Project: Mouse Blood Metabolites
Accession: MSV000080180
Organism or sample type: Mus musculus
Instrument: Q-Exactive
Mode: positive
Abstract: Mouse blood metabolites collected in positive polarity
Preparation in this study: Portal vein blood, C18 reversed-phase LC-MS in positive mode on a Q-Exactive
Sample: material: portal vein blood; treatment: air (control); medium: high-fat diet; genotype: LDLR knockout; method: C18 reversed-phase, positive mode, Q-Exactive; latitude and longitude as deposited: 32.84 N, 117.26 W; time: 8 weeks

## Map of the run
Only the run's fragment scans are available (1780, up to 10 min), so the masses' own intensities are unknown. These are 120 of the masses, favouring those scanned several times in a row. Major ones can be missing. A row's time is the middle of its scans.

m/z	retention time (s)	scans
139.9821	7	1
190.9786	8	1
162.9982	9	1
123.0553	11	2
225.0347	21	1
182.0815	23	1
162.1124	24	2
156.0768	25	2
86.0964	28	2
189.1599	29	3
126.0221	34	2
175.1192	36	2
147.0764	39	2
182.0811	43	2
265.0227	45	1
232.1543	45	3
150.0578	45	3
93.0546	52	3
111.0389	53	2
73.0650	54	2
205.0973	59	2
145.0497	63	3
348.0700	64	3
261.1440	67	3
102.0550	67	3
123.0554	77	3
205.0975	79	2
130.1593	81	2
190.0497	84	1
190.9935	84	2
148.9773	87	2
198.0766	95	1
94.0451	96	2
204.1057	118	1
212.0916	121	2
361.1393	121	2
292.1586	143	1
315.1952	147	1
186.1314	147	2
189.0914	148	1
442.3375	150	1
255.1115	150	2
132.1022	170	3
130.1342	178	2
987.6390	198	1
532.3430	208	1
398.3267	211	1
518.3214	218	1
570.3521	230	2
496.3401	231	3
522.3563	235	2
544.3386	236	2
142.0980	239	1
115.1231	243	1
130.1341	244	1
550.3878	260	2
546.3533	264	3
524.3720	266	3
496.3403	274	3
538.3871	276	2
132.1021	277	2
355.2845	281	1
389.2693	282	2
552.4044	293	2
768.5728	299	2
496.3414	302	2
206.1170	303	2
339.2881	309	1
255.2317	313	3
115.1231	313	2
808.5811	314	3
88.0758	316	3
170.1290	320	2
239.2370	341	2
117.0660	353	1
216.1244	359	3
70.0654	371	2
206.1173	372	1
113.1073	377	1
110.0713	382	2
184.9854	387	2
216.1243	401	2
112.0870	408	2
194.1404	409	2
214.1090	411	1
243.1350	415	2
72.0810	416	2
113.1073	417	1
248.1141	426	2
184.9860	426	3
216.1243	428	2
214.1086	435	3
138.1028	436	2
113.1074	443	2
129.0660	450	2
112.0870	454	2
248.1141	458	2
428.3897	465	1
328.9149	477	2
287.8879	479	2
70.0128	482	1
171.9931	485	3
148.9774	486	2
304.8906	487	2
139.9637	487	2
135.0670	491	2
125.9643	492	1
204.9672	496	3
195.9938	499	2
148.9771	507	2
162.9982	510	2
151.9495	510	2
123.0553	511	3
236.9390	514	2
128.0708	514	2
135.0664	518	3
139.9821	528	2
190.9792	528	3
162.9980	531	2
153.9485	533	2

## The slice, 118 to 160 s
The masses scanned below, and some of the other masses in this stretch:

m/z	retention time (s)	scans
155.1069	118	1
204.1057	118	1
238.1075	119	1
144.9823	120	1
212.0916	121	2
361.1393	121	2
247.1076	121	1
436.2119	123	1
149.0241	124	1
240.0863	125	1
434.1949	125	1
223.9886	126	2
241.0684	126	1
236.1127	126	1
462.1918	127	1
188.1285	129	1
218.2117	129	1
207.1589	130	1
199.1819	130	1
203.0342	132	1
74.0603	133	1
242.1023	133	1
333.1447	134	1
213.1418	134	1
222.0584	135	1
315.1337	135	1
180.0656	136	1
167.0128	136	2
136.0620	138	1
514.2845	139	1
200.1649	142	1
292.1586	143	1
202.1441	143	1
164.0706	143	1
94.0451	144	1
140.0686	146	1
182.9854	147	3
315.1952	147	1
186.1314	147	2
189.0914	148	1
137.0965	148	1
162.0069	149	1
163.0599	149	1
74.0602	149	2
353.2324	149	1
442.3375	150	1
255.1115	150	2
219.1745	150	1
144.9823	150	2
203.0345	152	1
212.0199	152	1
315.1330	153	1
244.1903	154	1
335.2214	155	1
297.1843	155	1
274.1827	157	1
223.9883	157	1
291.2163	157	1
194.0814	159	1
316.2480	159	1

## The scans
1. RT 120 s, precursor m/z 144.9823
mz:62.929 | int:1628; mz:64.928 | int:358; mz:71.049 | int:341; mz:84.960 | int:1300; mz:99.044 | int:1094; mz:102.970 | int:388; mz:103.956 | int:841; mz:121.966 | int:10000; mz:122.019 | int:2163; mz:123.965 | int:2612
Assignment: Likely inorganic or metal-containing ion. (p = 0.80)

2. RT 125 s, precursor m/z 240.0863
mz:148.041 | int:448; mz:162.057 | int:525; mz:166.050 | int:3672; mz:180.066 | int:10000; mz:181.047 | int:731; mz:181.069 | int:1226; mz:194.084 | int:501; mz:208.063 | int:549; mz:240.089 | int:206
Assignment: Best ion formula, uncertain: C11H14NO5+. This ion alone may not settle the call. (p = 0.75).
Fragment ions: 166.050 C8H8NO3+ (loss of C3H6O2) | 180.066 C9H10NO3+ (loss of C2H4O2) | 240.089 C11H14NO5+ (precursor)

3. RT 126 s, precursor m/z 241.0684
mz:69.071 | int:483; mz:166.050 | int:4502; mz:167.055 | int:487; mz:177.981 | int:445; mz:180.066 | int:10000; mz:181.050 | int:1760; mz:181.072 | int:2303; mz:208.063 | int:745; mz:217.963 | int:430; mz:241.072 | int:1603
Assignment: The ion is C9H14NaO6+. This ion alone may not settle the call. Some main peaks are unassigned, so the spectrum may be mixed.

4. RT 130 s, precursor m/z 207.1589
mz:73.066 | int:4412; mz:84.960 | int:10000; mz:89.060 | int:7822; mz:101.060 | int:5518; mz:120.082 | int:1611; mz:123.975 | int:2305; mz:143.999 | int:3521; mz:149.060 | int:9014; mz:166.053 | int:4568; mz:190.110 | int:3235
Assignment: Low-mass fragments fit 89.060 C4H9O2+, 73.066 C4H9O+. Commonly read as 89.060 (polyethylene glycol unit), though other structures fit. No confident formula. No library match.

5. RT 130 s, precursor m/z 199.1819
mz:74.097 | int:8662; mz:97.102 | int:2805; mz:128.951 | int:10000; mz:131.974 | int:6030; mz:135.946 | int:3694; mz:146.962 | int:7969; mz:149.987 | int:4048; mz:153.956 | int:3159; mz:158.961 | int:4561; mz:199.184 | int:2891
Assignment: Likely formula C11H22N2O ([M+H]+, ion C11H23N2O+). Some main peaks are unassigned, so the spectrum may be mixed.

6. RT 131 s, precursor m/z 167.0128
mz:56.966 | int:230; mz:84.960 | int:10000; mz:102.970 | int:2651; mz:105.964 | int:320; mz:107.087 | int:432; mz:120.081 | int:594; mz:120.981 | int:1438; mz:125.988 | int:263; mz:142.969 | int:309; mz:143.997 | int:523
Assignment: Likely calcium adduct ion: CaC5H7N2O2+. This scan alone may not settle the call. (p = 0.87)

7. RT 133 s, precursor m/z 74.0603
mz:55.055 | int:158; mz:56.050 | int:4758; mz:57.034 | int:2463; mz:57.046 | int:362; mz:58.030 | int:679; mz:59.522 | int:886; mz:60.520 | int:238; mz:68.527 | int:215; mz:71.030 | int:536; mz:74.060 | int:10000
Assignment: Likely formula C3H7NO ([M+H]+, ion C3H8NO+). (p = 0.94).
Chance of each structure for C3H7NO [M+H]+: Aminoacetone, CC(=O)CN 42% | Acetone oxime, CC(C)=NO 6% | N-Methylacetamide, CNC(C)=O 3% | 3-Aminopropanal, NCCC=O 3% | not listed 46%
Fragment ions: 56.050 C3H6N+ (loss of H2O) | 57.034 C3H5O+ (loss of NH3) | 58.030 C2H4NO+ (loss of CH4) | 74.060 C3H8NO+ (precursor)

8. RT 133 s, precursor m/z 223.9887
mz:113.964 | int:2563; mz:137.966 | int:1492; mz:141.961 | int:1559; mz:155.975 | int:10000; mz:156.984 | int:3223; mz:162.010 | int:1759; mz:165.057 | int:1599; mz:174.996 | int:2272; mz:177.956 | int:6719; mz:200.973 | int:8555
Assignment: Likely inorganic or metal-containing ion. (p = 0.80)

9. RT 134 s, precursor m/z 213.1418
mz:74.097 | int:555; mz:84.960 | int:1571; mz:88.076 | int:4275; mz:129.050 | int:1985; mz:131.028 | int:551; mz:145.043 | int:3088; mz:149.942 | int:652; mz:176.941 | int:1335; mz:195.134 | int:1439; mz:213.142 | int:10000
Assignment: Low-mass fragments fit 74.097 C4H12N+. No confident formula. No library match.

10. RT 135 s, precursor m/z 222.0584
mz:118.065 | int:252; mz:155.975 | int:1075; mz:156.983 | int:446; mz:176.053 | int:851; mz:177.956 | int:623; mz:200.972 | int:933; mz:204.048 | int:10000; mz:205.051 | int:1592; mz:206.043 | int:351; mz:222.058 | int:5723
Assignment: Likely formula C11H11NO2S ([M+H]+, ion C11H12NO2S+). (p = 0.89).
Fragment ions: 176.053 C10H10NS+ (loss of CH2O2) | 204.048 C11H10NOS+ (loss of H2O) | 222.058 C11H12NO2S+ (precursor)

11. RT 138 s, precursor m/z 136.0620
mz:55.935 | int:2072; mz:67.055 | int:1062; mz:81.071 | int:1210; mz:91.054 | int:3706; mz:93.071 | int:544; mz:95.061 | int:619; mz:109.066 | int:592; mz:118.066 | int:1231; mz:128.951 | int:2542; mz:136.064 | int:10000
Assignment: Low-mass fragments fit 95.061 C5H7N2+, 91.054 C7H7+, 67.055 C5H7+. Commonly read as 91.054 (benzyl or tropylium), though other structures fit. No confident formula. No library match.

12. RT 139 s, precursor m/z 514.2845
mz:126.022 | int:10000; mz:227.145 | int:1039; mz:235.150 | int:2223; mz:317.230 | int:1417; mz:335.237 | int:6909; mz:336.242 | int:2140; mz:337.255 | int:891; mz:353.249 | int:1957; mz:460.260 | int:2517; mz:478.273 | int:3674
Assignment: Likely formula C26H43NO7S ([M+H]+, ion C26H44NO7S+). (p = 0.88).
Chance of each structure for C26H43NO7S [M+H]+: 7-oxo-taurodeoxycholate, CC(CCC(=O)NCCS(=O)(=O)O)C1CCC2C3C(=O)CC4CC(O)CCC4(C)C3CC(O)C12C 24% | CC(CCC(=O)NCCS(=O)(=O)O)C1CCC23C4C(CC(O)C12C)C1(C)CCC(O)CC1CC43O 7% | CC(CCC(=O)NCCS(=O)(=O)O)C1CCC2C3C(=O)C(O)C4CC(O)CCC4(C)C3CCC12C (in silico) 3% | not listed 66%
Fragment ions: 126.022 C2H8NO3S+ | 235.150 C15H23S+ | 317.230 C21H33S+ | 335.237 C24H31O+

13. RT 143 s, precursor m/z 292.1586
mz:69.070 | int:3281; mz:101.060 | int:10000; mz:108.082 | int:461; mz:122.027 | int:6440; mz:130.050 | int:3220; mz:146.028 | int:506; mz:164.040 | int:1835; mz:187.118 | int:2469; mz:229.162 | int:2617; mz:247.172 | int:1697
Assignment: Low-mass fragments fit 130.050 C5H8NO3+, 69.070 C5H9+. Formula candidates: C13H26NO4S+, score 0.11. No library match.

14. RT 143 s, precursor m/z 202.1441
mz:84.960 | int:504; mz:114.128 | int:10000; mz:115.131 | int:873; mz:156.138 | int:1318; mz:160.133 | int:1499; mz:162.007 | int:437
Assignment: [M+H]+ of C10H19NO3, probably N-Acetylaminooctanoic acid, CCCCCCC(NC(C)=O)C(=O)O. (p = 0.73). Likely class: Carboxylic acids and derivatives.
Chance of each structure for C10H19NO3 [M+H]+: N-Acetylaminooctanoic acid, CCCCCCC(NC(C)=O)C(=O)O 73% | not listed 27%
Fragment ions: 114.128 C7H16N+ (loss of C3H4O3) | 156.138 C9H18NO+ (loss of CH2O2) | 160.133 C8H18NO2+ (loss of C2H2O)

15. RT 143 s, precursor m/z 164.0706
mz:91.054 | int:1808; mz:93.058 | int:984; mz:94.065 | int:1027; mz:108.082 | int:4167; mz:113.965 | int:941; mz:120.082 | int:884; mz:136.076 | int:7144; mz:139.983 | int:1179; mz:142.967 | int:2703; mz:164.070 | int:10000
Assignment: The ion is C9H10NO2+. (p = 0.99).
Fragment ions: 91.054 C7H7+ (loss of C2H3NO2) | 93.058 C6H7N+• | 94.065 C6H8N+ (loss of C3H2O2) | 136.076 C8H10NO+ (loss of CO) | 164.070 C9H10NO2+ (precursor)

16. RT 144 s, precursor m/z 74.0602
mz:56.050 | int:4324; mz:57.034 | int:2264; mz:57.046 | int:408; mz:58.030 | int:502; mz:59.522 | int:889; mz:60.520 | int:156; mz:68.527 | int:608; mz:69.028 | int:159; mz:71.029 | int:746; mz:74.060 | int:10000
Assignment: Likely formula C3H7NO ([M+H]+, ion C3H8NO+). (p = 0.97).
Chance of each structure for C3H7NO [M+H]+: Aminoacetone, CC(=O)CN 38% | Propanamide, CCC(N)=O 4% | 3-Aminopropanal, NCCC=O 3% | not listed 55%
Fragment ions: 56.050 C3H6N+ (loss of H2O) | 57.034 C3H5O+ (loss of NH3) | 58.030 C2H4NO+ (loss of CH4) | 74.060 C3H8NO+ (precursor)

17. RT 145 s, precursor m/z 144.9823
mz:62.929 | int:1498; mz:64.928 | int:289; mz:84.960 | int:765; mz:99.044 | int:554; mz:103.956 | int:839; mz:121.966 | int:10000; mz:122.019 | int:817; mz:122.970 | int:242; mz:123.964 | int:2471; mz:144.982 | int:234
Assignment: Likely inorganic or metal-containing ion. (p = 0.80)

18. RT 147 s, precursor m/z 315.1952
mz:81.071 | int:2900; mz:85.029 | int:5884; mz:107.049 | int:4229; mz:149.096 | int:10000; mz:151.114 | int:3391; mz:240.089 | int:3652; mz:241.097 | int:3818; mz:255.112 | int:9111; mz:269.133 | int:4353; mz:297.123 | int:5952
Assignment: The ion is C20H27O3+.

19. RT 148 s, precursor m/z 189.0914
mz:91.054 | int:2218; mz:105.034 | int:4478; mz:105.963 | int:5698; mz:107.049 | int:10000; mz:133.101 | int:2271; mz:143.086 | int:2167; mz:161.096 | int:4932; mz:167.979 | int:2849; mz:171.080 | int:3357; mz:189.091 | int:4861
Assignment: The ion is C12H13O2+. (p = 0.99).
Fragment ions: 91.054 C7H7+ (loss of C5H6O2) | 105.034 C7H5O+ (loss of C5H8O) | 107.049 C7H7O+ (loss of C5H6O) | 133.101 C10H13+ (loss of C2O2) | 143.086 C11H11+ (loss of CH2O2) | 161.096 C11H13O+ (loss of CO) | 171.080 C12H11O+ (loss of H2O) | 189.091 C12H13O2+ (precursor)

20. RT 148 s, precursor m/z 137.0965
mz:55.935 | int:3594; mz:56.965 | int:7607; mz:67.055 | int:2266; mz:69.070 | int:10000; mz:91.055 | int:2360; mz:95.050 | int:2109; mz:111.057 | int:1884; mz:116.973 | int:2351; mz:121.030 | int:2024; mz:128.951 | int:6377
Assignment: Best ion formula, uncertain: C9H13O+.

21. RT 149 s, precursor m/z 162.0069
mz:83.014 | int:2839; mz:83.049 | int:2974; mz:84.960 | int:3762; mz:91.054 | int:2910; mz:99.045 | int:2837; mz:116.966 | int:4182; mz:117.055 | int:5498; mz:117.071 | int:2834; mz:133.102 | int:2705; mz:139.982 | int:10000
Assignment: Likely inorganic or metal-containing ion. This scan alone may not settle the call. (p = 0.78)

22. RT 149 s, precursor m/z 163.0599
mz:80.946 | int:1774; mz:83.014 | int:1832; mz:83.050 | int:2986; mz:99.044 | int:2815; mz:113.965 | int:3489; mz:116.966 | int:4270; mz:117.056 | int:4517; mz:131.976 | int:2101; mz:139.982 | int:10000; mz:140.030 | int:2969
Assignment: The ion is C6H11O5+. Some main peaks are unassigned, so the spectrum may be mixed.

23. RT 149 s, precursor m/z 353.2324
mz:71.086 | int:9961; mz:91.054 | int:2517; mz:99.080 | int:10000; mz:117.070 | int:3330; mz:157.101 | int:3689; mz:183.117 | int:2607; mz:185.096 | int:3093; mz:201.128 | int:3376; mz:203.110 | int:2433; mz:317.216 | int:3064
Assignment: Likely formula C20H32O5 ([M+H]+, ion C20H33O5+). (p = 0.81).
Fragment ions: 71.086 C5H11+ | 91.054 C7H7+ | 99.080 C6H11O+ | 117.070 C9H9+ | 157.101 C12H13+ | 183.117 C14H15+ | 185.096 C13H13O+

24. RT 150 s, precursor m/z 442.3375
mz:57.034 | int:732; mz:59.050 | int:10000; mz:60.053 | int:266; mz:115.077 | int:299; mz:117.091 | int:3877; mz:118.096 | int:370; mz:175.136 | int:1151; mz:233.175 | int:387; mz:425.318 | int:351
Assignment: [M+NH4]+ of C21H44O8, probably PPG (7), CC(O)COC(C)COC(C)COC(C)COC(C)COC(C)COC(C)CO. (p = 0.86).
Chance of each structure for C21H44O8 [M+NH4]+: PPG (7), CC(O)COC(C)COC(C)COC(C)COC(C)COC(C)COC(C)CO 86% | CC(O)COCC(C)OCC(C)OCC(C)OCC(C)OCC(C)OCC(C)O 3% | not listed 11%
Fragment ions: 57.034 C3H5O+ | 59.050 C3H7O+ | 117.091 C6H13O2+ | 175.136 C12H17N+•

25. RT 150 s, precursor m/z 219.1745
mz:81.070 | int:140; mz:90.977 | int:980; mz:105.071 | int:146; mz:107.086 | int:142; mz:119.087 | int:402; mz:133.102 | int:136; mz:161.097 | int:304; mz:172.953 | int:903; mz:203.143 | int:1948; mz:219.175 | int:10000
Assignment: The ion is C15H23O+. (p = 0.91).
Chance of each structure for C15H24O2 [M+H-H2O]+: 3,5-Di-tert-butyl-4-hydroxybenzyl alcohol, CC(C)(C)c1cc(CO)cc(C(C)(C)C)c1O 20% | 2,6-di-tert-butyl-4-methoxyphenol, COc1cc(C(C)(C)C)c(O)c(C(C)(C)C)c1 5% | not listed 75%
Fragment ions: 81.070 C6H9+ | 107.086 C8H11+ | 119.087 C9H11+ | 161.097 C11H13O+ (loss of C4H10) | 203.143 C14H19O+ (loss of CH4) | 219.175 C15H23O+ (precursor)

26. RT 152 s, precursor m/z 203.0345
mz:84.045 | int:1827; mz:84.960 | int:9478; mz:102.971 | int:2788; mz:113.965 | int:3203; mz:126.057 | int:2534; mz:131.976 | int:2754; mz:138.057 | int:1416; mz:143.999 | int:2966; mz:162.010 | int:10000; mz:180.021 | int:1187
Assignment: Likely calcium adduct ion: CaC6H10N3ONa+. (p = 0.66)

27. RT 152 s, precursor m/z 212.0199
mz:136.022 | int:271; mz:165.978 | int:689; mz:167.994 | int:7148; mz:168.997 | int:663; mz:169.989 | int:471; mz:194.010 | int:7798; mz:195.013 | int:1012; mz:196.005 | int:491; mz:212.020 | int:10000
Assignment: [M+H]+ of C9H9NOS2, probably 2-(1,3-benzothiazol-2-ylsulfanyl)ethanol, OCCSc1nc2ccccc2s1. (p = 0.79). Likely class: Benzothiazoles.
Chance of each structure for C9H9NOS2 [M+H]+: 2-(1,3-benzothiazol-2-ylsulfanyl)ethanol, OCCSc1nc2ccccc2s1 79% | not listed 21%
Fragment ions: 165.978 C7H4NS2+ (loss of C2H6O) | 167.994 C7H6NS2+ (loss of C2H4O) | 194.010 C9H8NS2+ (loss of H2O) | 212.020 C9H10NOS2+ (precursor)

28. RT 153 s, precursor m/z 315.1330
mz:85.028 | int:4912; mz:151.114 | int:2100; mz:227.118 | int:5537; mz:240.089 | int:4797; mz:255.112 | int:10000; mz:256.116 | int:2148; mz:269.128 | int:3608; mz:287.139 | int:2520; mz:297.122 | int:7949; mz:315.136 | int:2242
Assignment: Likely formula C17H18N2O4 ([M+H]+, ion C17H19N2O4+). (p = 0.94).
Fragment ions: 85.028 C4H5O2+ | 227.118 C14H15N2O+ (loss of C3H4O3) | 240.089 C14H12N2O2+• | 255.112 C15H15N2O2+ (loss of C2H4O2) | 269.128 C16H17N2O2+ (loss of CH2O2) | 287.139 C16H19N2O3+ (loss of CO) | 297.122 C17H17N2O3+ (loss of H2O) | 315.136 C17H19N2O4+ (precursor)

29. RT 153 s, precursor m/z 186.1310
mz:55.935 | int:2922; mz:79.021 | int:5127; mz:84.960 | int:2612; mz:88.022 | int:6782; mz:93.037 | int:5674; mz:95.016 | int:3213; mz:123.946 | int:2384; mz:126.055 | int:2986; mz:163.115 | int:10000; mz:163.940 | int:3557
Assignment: Best ion formula, uncertain: C10H20NS+. Some main peaks are unassigned, so the spectrum may be mixed.

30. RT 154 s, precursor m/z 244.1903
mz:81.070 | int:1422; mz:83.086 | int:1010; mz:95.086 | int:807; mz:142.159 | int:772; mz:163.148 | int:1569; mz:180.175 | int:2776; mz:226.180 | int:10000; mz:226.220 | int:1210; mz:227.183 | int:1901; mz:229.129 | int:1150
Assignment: Likely formula C13H25NO3 ([M+H]+, ion C13H26NO3+). (p = 0.95).
Chance of each structure for C13H25NO3 [M+H]+: 13-amino-13-oxotridecanoic acid, NC(=O)CCCCCCCCCCCC(=O)O (in silico) 21% | not listed 79%
Fragment ions: 81.070 C6H9+ | 83.086 C6H11+ | 95.086 C7H11+ | 142.159 C9H20N+ | 163.148 C12H19+ | 180.175 C12H22N+ (loss of CH2O2 + H2O) | 226.180 C13H24NO2+ (loss of H2O)

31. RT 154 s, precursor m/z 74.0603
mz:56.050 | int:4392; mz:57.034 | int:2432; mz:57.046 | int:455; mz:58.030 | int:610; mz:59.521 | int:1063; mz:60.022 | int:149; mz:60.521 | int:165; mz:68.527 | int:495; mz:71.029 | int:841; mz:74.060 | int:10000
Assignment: Likely formula C3H7NO ([M+H]+, ion C3H8NO+). (p = 0.92).
Chance of each structure for C3H7NO [M+H]+: Aminoacetone, CC(=O)CN 42% | Acetone oxime, CC(C)=NO 6% | N-Methylacetamide, CNC(C)=O 3% | 3-Aminopropanal, NCCC=O 3% | not listed 46%
Fragment ions: 56.050 C3H6N+ (loss of H2O) | 57.034 C3H5O+ (loss of NH3) | 58.030 C2H4NO+ (loss of CH4) | 74.060 C3H8NO+ (precursor)

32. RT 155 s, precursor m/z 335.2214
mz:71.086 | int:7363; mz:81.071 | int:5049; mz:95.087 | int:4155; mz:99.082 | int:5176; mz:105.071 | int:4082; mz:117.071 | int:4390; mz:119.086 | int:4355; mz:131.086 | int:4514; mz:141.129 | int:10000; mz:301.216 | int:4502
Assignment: The ion is C20H31O4+.

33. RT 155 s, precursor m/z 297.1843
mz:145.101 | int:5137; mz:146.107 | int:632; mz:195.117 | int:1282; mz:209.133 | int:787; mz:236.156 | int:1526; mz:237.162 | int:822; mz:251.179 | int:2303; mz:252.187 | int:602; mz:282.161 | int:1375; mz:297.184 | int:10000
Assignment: The ion is C20H25O2+. (p = 1.00).
Fragment ions: 145.101 C11H13+ | 195.117 C15H15+ | 209.133 C16H17+ (loss of C4H8O2) | 236.156 C18H20+• | 251.179 C19H23+ (loss of CH2O2) | 252.187 C19H24+• | 282.161 C19H22O2+• | 297.184 C20H25O2+ (precursor)

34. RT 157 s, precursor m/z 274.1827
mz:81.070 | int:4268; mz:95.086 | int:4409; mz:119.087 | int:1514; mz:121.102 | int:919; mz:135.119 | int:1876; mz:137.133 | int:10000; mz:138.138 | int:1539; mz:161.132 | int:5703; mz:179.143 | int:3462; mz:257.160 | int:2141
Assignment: Best ion formula, uncertain: C14H28NO2S+. (p = 0.65).
Fragment ions: 81.070 C6H9+ | 95.086 C7H11+ | 121.102 C9H13+ | 137.133 C10H17+ | 161.132 C12H17+ | 179.143 C12H19O+

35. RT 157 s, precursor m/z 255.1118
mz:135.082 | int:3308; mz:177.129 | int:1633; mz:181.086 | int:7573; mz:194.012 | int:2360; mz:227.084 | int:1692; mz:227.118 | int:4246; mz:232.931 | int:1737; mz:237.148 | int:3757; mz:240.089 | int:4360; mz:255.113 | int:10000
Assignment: The ion is C15H15N2O2+. This scan alone may not settle the call. Some main peaks are unassigned, so the spectrum may be mixed.

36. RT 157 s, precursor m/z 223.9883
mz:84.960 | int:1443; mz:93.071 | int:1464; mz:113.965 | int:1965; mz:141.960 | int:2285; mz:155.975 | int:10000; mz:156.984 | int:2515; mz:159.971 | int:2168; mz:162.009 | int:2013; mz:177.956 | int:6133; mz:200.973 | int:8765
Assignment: Likely inorganic or metal-containing ion. (p = 0.80)

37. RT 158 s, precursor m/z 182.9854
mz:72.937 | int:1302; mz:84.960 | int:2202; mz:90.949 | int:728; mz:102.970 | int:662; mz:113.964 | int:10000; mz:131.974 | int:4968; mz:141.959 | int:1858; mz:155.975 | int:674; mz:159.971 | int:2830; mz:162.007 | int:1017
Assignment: Likely inorganic or metal-containing ion. (p = 0.80)

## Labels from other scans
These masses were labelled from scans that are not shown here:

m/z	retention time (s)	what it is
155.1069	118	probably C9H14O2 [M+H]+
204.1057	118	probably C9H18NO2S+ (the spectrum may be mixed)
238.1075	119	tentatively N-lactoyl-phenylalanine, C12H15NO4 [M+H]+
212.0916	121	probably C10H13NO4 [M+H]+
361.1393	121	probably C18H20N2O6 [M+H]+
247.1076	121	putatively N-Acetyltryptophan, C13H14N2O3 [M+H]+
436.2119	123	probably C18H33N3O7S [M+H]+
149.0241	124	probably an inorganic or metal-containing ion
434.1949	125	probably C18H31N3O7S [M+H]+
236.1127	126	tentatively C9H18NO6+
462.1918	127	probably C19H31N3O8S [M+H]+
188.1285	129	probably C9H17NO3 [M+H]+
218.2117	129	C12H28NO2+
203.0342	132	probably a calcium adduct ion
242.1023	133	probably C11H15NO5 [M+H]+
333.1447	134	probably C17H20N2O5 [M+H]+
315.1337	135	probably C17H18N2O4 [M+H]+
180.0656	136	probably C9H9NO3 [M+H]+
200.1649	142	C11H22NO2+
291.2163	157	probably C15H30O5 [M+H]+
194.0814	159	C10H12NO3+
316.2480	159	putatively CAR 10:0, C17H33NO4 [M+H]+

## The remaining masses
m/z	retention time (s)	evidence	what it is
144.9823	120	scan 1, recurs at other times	probably an inorganic or metal-containing ion (perhaps background, or a peak's tail)
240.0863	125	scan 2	tentatively C11H14NO5+
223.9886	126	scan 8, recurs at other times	probably an inorganic or metal-containing ion (perhaps background, or a peak's tail)
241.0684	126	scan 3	probably C9H14NaO6+ (the spectrum may be mixed)
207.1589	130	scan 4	no label
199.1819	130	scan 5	probably C11H22N2O [M+H]+ (the spectrum may be mixed)
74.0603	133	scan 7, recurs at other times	probably C3H7NO [M+H]+ (perhaps background, or a peak's tail)
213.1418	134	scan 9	no label
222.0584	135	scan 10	probably C11H11NO2S [M+H]+
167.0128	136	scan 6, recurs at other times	probably a calcium adduct ion (perhaps background, or a peak's tail)
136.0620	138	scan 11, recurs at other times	no label (perhaps background, or a peak's tail)
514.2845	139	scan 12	probably C26H43NO7S [M+H]+
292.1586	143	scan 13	no label
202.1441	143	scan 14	likely N-Acetylaminooctanoic acid, C10H19NO3 [M+H]+
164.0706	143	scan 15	C9H10NO2+
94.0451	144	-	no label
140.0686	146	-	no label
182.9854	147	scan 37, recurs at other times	probably an inorganic or metal-containing ion (perhaps background, or a peak's tail)
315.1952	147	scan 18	probably C20H27O3+
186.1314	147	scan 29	tentatively C10H20NS+ (the spectrum may be mixed)
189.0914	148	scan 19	C12H13O2+
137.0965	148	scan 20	tentatively C9H13O+
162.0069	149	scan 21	probably an inorganic or metal-containing ion
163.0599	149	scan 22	probably C6H11O5+ (the spectrum may be mixed)
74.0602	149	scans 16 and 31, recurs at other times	probably C3H7NO [M+H]+ (perhaps background, or a peak's tail)
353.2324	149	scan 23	probably C20H32O5 [M+H]+
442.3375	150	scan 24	likely PPG (7), C21H44O8 [M+NH4]+, usually a lab contaminant
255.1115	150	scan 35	probably C15H15N2O2+ (the spectrum may be mixed)
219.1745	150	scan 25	C15H23O+
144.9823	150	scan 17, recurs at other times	probably an inorganic or metal-containing ion (perhaps background, or a peak's tail)
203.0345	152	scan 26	probably a calcium adduct ion
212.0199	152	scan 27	likely 2-(1,3-benzothiazol-2-ylsulfanyl)ethanol, C9H9NOS2 [M+H]+, usually a lab contaminant
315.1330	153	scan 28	probably C17H18N2O4 [M+H]+
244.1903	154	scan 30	probably C13H25NO3 [M+H]+
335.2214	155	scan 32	probably C20H31O4+
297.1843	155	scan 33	C20H25O2+
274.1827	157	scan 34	tentatively C14H28NO2S+
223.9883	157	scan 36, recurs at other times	probably an inorganic or metal-containing ion (perhaps background, or a peak's tail)